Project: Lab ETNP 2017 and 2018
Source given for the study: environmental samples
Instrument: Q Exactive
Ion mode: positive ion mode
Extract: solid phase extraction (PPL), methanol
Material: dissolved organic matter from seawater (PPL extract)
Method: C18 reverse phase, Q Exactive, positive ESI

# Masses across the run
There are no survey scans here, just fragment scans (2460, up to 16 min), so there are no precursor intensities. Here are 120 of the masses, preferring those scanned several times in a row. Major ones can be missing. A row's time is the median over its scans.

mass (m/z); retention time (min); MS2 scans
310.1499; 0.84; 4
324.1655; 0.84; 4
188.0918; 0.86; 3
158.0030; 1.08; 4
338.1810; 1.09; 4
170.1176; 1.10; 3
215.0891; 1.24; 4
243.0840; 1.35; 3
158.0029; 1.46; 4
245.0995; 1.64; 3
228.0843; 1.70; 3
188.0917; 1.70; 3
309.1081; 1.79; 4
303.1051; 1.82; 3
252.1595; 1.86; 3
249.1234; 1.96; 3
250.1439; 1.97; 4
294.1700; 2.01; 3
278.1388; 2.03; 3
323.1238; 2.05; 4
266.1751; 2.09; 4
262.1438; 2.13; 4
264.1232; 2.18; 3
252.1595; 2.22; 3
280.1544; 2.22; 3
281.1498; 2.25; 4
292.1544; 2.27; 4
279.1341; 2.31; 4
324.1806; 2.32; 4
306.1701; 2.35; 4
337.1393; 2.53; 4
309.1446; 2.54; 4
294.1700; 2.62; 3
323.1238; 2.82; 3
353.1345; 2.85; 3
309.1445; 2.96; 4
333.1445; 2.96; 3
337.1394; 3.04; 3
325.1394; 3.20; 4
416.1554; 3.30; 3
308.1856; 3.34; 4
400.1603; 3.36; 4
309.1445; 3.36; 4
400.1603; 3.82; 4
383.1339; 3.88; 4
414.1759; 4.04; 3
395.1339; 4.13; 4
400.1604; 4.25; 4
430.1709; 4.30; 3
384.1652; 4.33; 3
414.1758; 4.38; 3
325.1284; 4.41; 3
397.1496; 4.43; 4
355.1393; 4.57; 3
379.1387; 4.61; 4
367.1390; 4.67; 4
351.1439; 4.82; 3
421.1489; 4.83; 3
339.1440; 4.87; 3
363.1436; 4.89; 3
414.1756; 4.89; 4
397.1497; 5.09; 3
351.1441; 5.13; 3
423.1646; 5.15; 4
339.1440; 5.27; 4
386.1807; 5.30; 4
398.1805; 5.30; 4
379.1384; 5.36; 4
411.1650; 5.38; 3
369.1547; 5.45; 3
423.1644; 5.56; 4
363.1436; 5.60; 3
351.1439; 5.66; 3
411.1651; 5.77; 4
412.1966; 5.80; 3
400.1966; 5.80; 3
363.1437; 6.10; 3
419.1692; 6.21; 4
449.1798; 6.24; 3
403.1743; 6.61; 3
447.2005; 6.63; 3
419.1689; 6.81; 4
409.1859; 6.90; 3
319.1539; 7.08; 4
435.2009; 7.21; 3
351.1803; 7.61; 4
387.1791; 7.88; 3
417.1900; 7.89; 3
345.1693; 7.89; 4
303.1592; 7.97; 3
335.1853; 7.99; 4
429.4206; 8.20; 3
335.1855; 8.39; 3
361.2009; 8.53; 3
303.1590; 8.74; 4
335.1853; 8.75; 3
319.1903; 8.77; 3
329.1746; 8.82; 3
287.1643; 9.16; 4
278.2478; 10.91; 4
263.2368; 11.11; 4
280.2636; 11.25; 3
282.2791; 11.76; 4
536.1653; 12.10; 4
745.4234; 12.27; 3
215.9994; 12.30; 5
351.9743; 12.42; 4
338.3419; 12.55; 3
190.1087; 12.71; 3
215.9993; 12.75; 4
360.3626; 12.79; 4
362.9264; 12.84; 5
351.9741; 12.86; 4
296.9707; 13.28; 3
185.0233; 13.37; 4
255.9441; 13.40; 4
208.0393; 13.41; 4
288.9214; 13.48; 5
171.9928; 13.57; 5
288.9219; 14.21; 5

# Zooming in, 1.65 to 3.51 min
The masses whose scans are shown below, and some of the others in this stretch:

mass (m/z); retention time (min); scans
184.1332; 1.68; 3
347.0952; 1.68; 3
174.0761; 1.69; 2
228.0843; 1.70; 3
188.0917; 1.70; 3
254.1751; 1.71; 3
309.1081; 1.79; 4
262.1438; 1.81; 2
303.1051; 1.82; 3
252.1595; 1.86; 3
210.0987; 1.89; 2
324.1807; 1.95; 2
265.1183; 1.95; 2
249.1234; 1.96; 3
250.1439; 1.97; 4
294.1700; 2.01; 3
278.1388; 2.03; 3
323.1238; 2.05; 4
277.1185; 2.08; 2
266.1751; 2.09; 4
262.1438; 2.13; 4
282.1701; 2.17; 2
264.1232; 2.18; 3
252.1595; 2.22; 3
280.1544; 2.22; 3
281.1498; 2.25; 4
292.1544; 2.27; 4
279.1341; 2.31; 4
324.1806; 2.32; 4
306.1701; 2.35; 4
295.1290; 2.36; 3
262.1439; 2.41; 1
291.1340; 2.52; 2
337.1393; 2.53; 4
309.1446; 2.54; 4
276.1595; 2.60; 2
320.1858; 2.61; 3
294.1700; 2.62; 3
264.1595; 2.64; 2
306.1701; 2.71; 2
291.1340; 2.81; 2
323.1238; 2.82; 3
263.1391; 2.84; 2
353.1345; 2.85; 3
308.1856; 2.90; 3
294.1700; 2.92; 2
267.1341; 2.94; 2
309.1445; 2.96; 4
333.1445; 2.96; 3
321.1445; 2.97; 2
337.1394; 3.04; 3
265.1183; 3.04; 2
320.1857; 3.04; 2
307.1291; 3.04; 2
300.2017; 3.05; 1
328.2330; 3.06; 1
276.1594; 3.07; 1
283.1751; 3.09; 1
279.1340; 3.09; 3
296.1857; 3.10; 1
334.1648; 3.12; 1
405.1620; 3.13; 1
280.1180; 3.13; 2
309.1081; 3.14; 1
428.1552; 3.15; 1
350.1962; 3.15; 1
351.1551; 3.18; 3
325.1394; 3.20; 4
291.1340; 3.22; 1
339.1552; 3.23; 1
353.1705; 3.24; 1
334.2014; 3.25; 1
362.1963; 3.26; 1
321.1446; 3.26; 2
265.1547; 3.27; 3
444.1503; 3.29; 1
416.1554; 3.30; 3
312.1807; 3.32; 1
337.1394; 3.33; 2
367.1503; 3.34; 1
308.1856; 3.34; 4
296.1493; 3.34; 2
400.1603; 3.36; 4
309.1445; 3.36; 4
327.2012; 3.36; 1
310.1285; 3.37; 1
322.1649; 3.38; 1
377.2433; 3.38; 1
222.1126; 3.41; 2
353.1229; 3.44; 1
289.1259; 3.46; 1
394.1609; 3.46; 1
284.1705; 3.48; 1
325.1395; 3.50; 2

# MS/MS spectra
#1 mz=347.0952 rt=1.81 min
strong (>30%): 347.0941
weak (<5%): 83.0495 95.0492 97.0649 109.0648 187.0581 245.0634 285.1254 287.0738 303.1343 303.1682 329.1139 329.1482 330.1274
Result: Ion formula probably C12H20NaO10+.
Assigned peaks:
- 83.0495 C5H7O+
- 95.0492 C6H7O+
- 97.0649 C6H9O+
- 109.0648 C7H9O+
- 187.0581 C6H12NaO5+
- 245.0634 C8H14NaO7+
- 287.0738 C10H16NaO8+ loss of C2H4O2
- 347.0941 precursor

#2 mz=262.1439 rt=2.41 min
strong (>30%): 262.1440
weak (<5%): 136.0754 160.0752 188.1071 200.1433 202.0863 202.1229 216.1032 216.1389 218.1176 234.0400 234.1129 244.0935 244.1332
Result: Ion C15H20NO3+, likely [M+H]+ of C15H19NO3; structure open.
Assigned peaks:
- 136.0754 C8H10NO+
- 160.0752 C10H10NO+
- 188.1071 C12H14NO+ loss of C3H6O2
- 200.1433 C14H18N+ loss of CH2O3
- 202.0863 C12H12NO2+ loss of C3H8O
- 202.1229 C13H16NO+ loss of C2H4O2
- 216.1389 C14H18NO+ loss of CH2O2
- 218.1176 C13H16NO2+ loss of C2H4O
- 234.1129 C13H16NO3+ loss of C2H4
- 244.1332 C15H18NO2+ loss of H2O
- 262.1440 precursor

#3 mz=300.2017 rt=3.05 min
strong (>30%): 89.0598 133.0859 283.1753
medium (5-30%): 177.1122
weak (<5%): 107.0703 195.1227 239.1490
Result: [M+NH4]+ of C12H26O7: Hexaethylene glycol, OCCOCCOCCOCCOCCOCCO. Class: Organooxygen compounds.
Chance of each structure for C12H26O7 [M+NH4]+:
- 95% Hexaethylene glycol, OCCOCCOCCOCCOCCOCCO
- 5% something else
Assigned peaks:
- 89.0598 C4H9O2+ (*CCOCCO)
- 133.0859 C6H13O3+ (*CCOCCOCCO)
- 283.1753 C12H27O7+ loss of NH3

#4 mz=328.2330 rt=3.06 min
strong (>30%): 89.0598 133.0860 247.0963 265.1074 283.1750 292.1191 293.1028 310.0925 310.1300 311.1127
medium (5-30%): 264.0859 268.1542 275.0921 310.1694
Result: Ion C14H34NO7+, likely [M+NH4]+ of C14H30O7; structure open.

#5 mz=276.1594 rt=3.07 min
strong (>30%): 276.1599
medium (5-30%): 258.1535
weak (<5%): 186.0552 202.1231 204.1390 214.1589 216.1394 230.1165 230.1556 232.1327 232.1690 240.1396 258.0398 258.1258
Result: Ion formula probably C16H22NO3+.

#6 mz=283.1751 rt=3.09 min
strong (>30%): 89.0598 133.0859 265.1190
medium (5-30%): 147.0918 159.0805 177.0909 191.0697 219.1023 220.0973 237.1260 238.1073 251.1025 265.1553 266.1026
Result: Comes out with scan 3, and the two masses fit one molecule, C12H26O7, as [M+NH4]+ there and [M+H]+ here. Going by this scan only: By mass alone: 147.0918 C9H11N2+, 133.0859 C6H13O3+, 89.0598 C4H9O2+.

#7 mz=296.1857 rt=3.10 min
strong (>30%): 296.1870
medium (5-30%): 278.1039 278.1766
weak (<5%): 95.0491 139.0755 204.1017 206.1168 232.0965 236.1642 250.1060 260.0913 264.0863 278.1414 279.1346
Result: Ion formula probably C16H26NO4+.

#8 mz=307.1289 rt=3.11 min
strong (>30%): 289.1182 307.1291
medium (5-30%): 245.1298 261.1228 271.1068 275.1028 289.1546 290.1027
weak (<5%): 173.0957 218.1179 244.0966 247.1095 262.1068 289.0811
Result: Ion formula probably C15H19N2O5+.
Assigned peaks:
- 173.0957 C12H13O+
- 218.1179 C13H16NO2+ loss of C2H3NO3
- 244.0966 C14H14NO3+ loss of CH5NO2
- 261.1228 C14H17N2O3+ loss of CH2O2
- 262.1068 C14H16NO4+ loss of CH3NO
- 275.1028 C14H15N2O4+ loss of CH4O
- 289.1182 C15H17N2O4+ loss of H2O
- 290.1027 C15H16NO5+ loss of NH3
- 307.1291 precursor

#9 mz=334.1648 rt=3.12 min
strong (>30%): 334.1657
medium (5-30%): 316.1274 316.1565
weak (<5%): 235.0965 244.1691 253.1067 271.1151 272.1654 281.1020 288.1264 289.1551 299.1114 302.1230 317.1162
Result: Ion formula probably C18H24NO5+. This scan alone may not settle the call.

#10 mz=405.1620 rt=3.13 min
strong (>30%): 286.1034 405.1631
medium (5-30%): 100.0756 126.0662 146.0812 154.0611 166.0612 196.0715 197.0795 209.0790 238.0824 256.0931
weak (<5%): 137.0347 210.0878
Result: Candidate ion formulas, none certain: C15H25N4O9+, score 0.53. The first would be C15H24N4O9 as [M+H]+. If C15H25N4O9+: fragments: 286.1034 C11H16N3O6+, 256.0931 C10H14N3O5+, 238.0824 C10H12N3O4+, 196.0715 C8H10N3O3+, 166.0612 C7H8N3O2+, 154.0611 C6H8N3O2+, 146.0812 C6H12NO3+, 137.0347 C6H5N2O2+, 126.0662 C5H8N3O+, 100.0756 C5H10NO+.

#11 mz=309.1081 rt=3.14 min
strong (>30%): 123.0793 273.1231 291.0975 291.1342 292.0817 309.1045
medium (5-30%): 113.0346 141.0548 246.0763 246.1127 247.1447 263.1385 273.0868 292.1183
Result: Ion formula probably C14H17N2O6+.
Assigned peaks:
- 113.0346 C4H5N2O2+
- 141.0548 C7H9O3+
- 246.0763 C13H12NO4+ loss of CH5NO2
- 273.0868 C14H13N2O4+ loss of 2 H2O
- 291.0975 C14H15N2O5+ loss of H2O
- 292.0817 C14H14NO6+ loss of NH3

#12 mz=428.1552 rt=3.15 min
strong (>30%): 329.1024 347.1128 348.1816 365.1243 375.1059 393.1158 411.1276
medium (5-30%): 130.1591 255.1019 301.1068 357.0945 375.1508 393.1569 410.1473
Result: The ion is C19H26NO10+.
Assigned peaks:
- 255.1019 C16H15O3+
- 301.1068 C17H17O5+
- 329.1024 C18H17O6+
- 347.1128 C18H19O7+
- 365.1243 C18H21O8+ loss of CH5NO2

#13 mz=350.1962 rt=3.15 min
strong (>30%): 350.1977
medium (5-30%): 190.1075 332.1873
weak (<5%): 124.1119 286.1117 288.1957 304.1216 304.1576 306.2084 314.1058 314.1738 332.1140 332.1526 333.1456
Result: Ion formula probably C19H28NO5+. This scan alone may not settle the call.

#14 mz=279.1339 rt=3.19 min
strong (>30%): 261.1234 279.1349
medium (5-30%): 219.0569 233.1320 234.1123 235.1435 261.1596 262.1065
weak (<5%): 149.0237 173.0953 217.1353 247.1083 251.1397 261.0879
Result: Ion C14H19N2O4+, likely [M+H]+ of C14H18N2O4; structure open. This scan alone may not settle the call.
Chance of each structure for C14H18N2O4 [M+H]+:
- 10% alpha-ribazole, Cc1cc2ncn(C3OC(CO)C(O)C3O)c2cc1C
- 90% something else
Assigned peaks:
- 149.0237 C8H5O3+
- 173.0953 C12H13O+
- 234.1123 C13H16NO3+ loss of CH3NO
- 235.1435 C13H19N2O2+ loss of CO2
- 247.1083 C13H15N2O3+ loss of CH4O
- 251.1397 C13H19N2O3+ loss of CO
- 261.1234 C14H17N2O3+ loss of H2O
- 279.1349 precursor

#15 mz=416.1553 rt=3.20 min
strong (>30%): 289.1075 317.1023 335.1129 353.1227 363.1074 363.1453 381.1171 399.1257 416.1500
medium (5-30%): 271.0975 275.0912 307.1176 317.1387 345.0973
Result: Candidate ion formulas, none certain: C18H26NO10+, score 0.64. The first would be C18H22O10 as [M+NH4]+. If C18H26NO10+: assigned product ions: 363.1074 C18H19O8+, 353.1227 C17H21O8+, 345.0973 C18H17O7+, 335.1129 C17H19O7+, 317.1023 C17H17O6+, 307.1176 C16H19O6+, 289.1075 C16H17O5+, 275.0912 C15H15O5+, 271.0975 C16H15O4+.

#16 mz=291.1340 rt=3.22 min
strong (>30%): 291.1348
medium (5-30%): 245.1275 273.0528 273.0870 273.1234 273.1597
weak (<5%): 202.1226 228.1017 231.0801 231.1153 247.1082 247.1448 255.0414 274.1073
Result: Ion C15H19N2O4+, likely [M+H]+ of C15H18N2O4; structure open.
Assigned peaks:
- 202.1226 C13H16NO+ loss of C2H3NO3
- 228.1017 C14H14NO2+ loss of CH5NO2
- 247.1082 C13H15N2O3+ loss of C2H4O
- 247.1448 C14H19N2O2+ loss of CO2
- 273.1234 C15H17N2O3+ loss of H2O
- 274.1073 C15H16NO4+ loss of NH3
- 291.1348 precursor

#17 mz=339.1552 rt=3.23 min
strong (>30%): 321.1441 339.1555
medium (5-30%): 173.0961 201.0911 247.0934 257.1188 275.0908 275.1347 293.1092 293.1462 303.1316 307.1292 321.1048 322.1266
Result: The ion is C16H23N2O6+. This scan alone may not settle the call.
Chance of each structure for C16H22N2O6 [M+H]+:
- 11% Pyriferine b, C=C1CCC(OC)C(=O)C1=C(O)C1(C)NC(=O)CCC(N)C(=O)O1
- 89% something else
Assigned peaks:
- 173.0961 C12H13O+
- 201.0911 C13H13O2+
- 247.0934 C9H15N2O6+ loss of C7H8
- 275.0908 C15H15O5+
- 307.1292 C15H19N2O5+ loss of CH4O
- 321.1441 C16H21N2O5+ loss of H2O
- 339.1555 precursor

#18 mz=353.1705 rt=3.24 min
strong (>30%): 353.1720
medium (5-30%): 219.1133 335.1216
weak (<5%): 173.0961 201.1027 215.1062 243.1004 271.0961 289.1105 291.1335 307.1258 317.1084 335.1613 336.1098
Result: Ion formula probably C17H25N2O6+. This scan alone may not settle the call.
Chance of each structure for C17H24N2O6 [M+H]+:
- 16% CCn1c(=O)c(=O)n(CC(O)C(O)C(O)CO)c2cc(C)c(C)cc21
- 5% COC(=O)CCN(CCOC(C)=O)c1cc(NC(C)=O)ccc1OC
- 79% something else
Assigned peaks:
- 173.0961 C12H13O+
- 201.1027 C12H13N2O+
- 215.1062 C14H15O2+
- 219.1133 C12H15N2O2+
- 271.0961 C16H15O4+
- 291.1335 C15H19N2O4+ loss of C2H6O2
- 335.1613 C17H23N2O5+ loss of H2O
- 353.1720 precursor

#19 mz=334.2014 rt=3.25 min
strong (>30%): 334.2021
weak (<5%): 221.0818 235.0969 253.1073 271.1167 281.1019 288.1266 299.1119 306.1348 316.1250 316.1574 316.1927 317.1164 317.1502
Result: Ion formula probably C19H28NO4+.

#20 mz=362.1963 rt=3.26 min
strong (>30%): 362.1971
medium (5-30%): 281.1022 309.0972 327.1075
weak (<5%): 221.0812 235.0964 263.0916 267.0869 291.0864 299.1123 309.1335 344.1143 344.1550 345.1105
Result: Ion formula probably C20H28NO5+.

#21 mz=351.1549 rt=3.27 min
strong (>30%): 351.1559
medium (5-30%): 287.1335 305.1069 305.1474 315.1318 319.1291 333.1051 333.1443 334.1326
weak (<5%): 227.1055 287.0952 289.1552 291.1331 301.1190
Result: Ion formula probably C17H23N2O6+.

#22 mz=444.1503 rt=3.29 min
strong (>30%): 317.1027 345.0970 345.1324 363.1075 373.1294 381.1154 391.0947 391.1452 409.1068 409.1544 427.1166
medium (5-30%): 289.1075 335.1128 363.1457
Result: Ion C19H26NO11+, likely [M+NH4]+ of C19H22O11; structure open.

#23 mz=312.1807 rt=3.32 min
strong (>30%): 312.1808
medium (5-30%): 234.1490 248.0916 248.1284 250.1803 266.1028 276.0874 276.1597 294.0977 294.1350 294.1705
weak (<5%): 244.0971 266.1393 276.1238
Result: Ion formula probably C16H26NO5+.
Assigned peaks:
- 234.1490 C14H20NO2+ loss of C2H6O3
- 248.1284 C14H18NO3+
- 250.1803 C15H24NO2+ loss of CH2O3
- 266.1393 C14H20NO4+ loss of C2H6O
- 276.1597 C16H22NO3+ loss of 2 H2O
- 294.1705 C16H24NO4+ loss of H2O
- 312.1808 precursor

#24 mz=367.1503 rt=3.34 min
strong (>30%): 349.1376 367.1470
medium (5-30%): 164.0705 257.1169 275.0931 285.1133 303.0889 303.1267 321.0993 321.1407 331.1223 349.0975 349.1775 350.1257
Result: Losses from the precursor: C8H13NO5 to 164.0705.

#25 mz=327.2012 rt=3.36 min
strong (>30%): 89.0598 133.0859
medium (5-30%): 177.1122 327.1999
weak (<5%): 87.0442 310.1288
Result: [M+H]+ of C14H30O8; probably heptaethylene glycol, OCCOCCOCCOCCOCCOCCOCCO or a near isomer.
Chance of each structure for C14H30O8 [M+H]+:
- 14% heptaethylene glycol, OCCOCCOCCOCCOCCOCCOCCO
- 86% something else
Assigned peaks:
- 89.0598 C4H9O2+
- 133.0859 C6H13O3+
- 177.1122 C8H17O4+
- 327.1999 precursor

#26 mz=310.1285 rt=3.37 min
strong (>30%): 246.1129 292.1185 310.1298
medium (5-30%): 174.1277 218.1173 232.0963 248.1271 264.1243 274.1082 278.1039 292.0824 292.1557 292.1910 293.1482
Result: Ion C15H20NO6+, likely [M+H]+ of C15H19NO6; structure open.
Assigned peaks:
- 174.1277 C12H16N+
- 218.1173 C13H16NO2+ loss of C2H4O4
- 232.0963 C13H14NO3+ loss of C2H6O3
- 246.1129 C14H16NO3+ loss of CH2O2 + H2O
- 274.1082 C15H16NO4+ loss of 2 H2O
- 292.1185 C15H18NO5+ loss of H2O
- 310.1298 precursor

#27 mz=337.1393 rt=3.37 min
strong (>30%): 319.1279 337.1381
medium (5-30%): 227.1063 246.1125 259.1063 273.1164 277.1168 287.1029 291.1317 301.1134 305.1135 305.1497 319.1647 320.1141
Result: Ion formula probably C16H21N2O6+. This scan alone may not settle the call.

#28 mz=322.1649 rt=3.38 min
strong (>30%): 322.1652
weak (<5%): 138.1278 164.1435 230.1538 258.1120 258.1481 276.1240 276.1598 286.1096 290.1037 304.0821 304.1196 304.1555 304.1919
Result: Ion C17H24NO5+, likely [M+H]+ of C17H23NO5; structure open.
Assigned peaks:
- 138.1278 C9H16N+
- 164.1435 C11H18N+
- 230.1538 C15H20NO+ loss of C2H4O4
- 258.1120 C15H16NO3+
- 258.1481 C16H20NO2+ loss of CH2O2 + H2O
- 276.1240 C15H18NO4+ loss of C2H6O
- 276.1598 C16H22NO3+ loss of CH2O2
- 304.1555 C17H22NO4+ loss of H2O
- 322.1652 precursor

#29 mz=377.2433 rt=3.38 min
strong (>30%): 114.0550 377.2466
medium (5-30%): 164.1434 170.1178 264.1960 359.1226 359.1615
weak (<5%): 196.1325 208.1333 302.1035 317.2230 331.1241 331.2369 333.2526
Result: Candidate ion formulas, none certain: C21H33N2O4+, score 0.83. The first would be C21H32N2O4 as [M+H]+. If C21H33N2O4+: fragment formulas: 317.2230 C19H29N2O2+, 264.1960 C16H26NO2+, 208.1333 C12H18NO2+, 170.1178 C9H16NO2+, 164.1434 C11H18N+, 114.0550 C5H8NO2+.

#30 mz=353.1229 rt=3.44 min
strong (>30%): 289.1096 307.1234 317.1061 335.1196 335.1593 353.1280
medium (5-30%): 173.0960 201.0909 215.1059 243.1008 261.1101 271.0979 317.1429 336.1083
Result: Ion formula probably C17H21O8+.

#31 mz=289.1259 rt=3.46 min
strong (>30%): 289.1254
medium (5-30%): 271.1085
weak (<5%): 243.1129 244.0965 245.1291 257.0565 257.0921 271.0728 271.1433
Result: The ion is C11H22NaO7+. This ion alone may not settle the call.

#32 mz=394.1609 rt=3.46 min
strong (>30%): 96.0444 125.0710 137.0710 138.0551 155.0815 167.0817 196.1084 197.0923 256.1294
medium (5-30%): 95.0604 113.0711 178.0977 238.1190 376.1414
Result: Ion formula probably C18H24N3O7+.
Assigned peaks:
- 95.0604 C5H7N2+
- 96.0444 C5H6NO+
- 113.0711 C5H9N2O+
- 125.0710 C6H9N2O+
- 137.0710 C7H9N2O+
- 138.0551 C7H8NO2+
- 155.0815 C7H11N2O2+
- 167.0817 C8H11N2O2+
- 178.0977 C9H12N3O+
- 196.1084 C9H14N3O2+
- 197.0923 C9H13N2O3+
- 238.1190 C11H16N3O3+
- 256.1294 C11H18N3O4+

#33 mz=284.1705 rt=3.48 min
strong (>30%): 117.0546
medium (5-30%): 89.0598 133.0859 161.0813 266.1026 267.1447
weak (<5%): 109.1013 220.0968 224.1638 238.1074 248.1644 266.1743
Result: Tentatively COC(=O)COCCOCCOCCOCCO (C11H22O7, [M+NH4]+).
Chance of each structure for C11H22O7 [M+NH4]+:
- 67% COC(=O)COCCOCCOCCOCCO
- 33% something else
Assigned peaks:
- 89.0598 C4H9O2+
- 117.0546 C5H9O3+
- 133.0859 C6H13O3+
- 267.1447 C11H23O7+ loss of NH3

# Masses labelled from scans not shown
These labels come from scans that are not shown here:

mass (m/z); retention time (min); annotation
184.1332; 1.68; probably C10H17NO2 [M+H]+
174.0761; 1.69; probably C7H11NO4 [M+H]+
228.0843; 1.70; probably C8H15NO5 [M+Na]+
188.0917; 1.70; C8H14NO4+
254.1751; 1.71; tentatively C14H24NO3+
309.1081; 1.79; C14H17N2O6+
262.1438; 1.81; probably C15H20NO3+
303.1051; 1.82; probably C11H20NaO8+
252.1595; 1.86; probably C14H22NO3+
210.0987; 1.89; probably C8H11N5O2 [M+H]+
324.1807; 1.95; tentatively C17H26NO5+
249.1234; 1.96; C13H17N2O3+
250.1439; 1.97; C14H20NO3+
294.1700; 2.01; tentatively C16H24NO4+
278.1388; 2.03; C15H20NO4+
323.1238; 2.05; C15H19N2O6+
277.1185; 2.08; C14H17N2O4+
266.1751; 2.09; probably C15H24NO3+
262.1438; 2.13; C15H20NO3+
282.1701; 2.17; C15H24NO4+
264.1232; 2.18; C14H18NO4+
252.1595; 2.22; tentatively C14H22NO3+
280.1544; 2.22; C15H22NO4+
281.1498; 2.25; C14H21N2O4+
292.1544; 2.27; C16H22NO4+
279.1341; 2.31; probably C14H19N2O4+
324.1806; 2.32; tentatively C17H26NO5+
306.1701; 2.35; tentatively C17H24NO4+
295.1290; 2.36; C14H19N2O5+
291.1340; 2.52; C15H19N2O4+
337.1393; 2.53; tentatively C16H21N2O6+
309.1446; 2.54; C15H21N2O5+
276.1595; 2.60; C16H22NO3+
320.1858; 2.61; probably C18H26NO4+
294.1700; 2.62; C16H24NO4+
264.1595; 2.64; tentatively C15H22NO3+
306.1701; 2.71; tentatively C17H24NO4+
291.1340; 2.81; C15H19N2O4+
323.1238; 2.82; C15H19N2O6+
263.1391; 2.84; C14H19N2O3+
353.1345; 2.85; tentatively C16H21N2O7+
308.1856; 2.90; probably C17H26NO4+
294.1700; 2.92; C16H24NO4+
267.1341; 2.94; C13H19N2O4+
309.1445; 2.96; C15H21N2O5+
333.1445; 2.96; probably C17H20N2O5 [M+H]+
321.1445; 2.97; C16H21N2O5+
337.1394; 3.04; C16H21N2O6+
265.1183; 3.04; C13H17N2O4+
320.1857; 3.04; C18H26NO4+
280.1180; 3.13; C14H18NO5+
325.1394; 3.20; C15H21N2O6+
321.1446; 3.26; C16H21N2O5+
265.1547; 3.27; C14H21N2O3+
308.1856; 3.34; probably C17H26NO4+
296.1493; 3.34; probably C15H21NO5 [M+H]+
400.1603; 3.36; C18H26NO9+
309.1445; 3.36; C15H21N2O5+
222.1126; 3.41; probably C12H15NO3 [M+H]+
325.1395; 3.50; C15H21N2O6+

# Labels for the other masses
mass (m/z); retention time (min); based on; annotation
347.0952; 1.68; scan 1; tentatively C12H20NaO10+
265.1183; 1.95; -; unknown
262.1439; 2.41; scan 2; probably C15H19NO3 [M+H]+
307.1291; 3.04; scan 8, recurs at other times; tentatively C15H19N2O5+ (perhaps background, or a peak's tail)
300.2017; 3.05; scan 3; Hexaethylene glycol, C12H26O7 [M+NH4]+, usually a lab contaminant
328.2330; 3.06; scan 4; probably C14H30O7 [M+NH4]+
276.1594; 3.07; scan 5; tentatively C16H22NO3+
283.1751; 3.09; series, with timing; probably [M+H]+ of the molecule that gives 300.2017 (Hexaethylene glycol), usually a lab contaminant
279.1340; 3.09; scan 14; probably C14H18N2O4 [M+H]+
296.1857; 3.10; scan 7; tentatively C16H26NO4+
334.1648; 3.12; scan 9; tentatively C18H24NO5+
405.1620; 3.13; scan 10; unknown
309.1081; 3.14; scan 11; tentatively C14H17N2O6+
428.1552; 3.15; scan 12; C19H26NO10+
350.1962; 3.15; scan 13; tentatively C19H28NO5+
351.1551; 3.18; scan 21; tentatively C17H23N2O6+
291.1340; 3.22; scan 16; probably C15H18N2O4 [M+H]+
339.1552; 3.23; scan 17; probably C16H23N2O6+
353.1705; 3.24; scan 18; tentatively C17H25N2O6+
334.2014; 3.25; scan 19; tentatively C19H28NO4+
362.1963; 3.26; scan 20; tentatively C20H28NO5+
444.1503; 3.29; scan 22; probably C19H22O11 [M+NH4]+
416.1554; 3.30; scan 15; unknown
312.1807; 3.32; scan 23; tentatively C16H26NO5+
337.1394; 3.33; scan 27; tentatively C16H21N2O6+
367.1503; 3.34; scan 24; unknown
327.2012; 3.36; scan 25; likely heptaethylene glycol or an isomer, C14H30O8 [M+H]+, usually a lab contaminant
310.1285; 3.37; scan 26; probably C15H19NO6 [M+H]+
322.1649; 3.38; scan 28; probably C17H23NO5 [M+H]+
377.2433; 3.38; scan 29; unknown
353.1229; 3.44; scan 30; tentatively C17H21O8+
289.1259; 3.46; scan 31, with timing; probably [M+Na]+ of the molecule that gives 284.1705 (tentatively COC(=O)COCCOCCOCCOCCO), usually a lab contaminant
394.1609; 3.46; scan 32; tentatively C18H24N3O7+
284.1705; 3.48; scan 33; tentatively COC(=O)COCCOCCOCCOCCO, C11H22O7 [M+NH4]+, usually a lab contaminant

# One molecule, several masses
- At 3.05 min, 2 masses probably come from one molecule, Hexaethylene glycol (C12H26O7), usually a lab contaminant: 300.2017 [M+NH4]+ and 283.1751 [M+H]+.
- At 3.48 min, 2 masses probably come from one molecule, tentatively COC(=O)COCCOCCOCCOCCO (C11H22O7), usually a lab contaminant: 284.1705 [M+NH4]+ and 289.1259 [M+Na]+.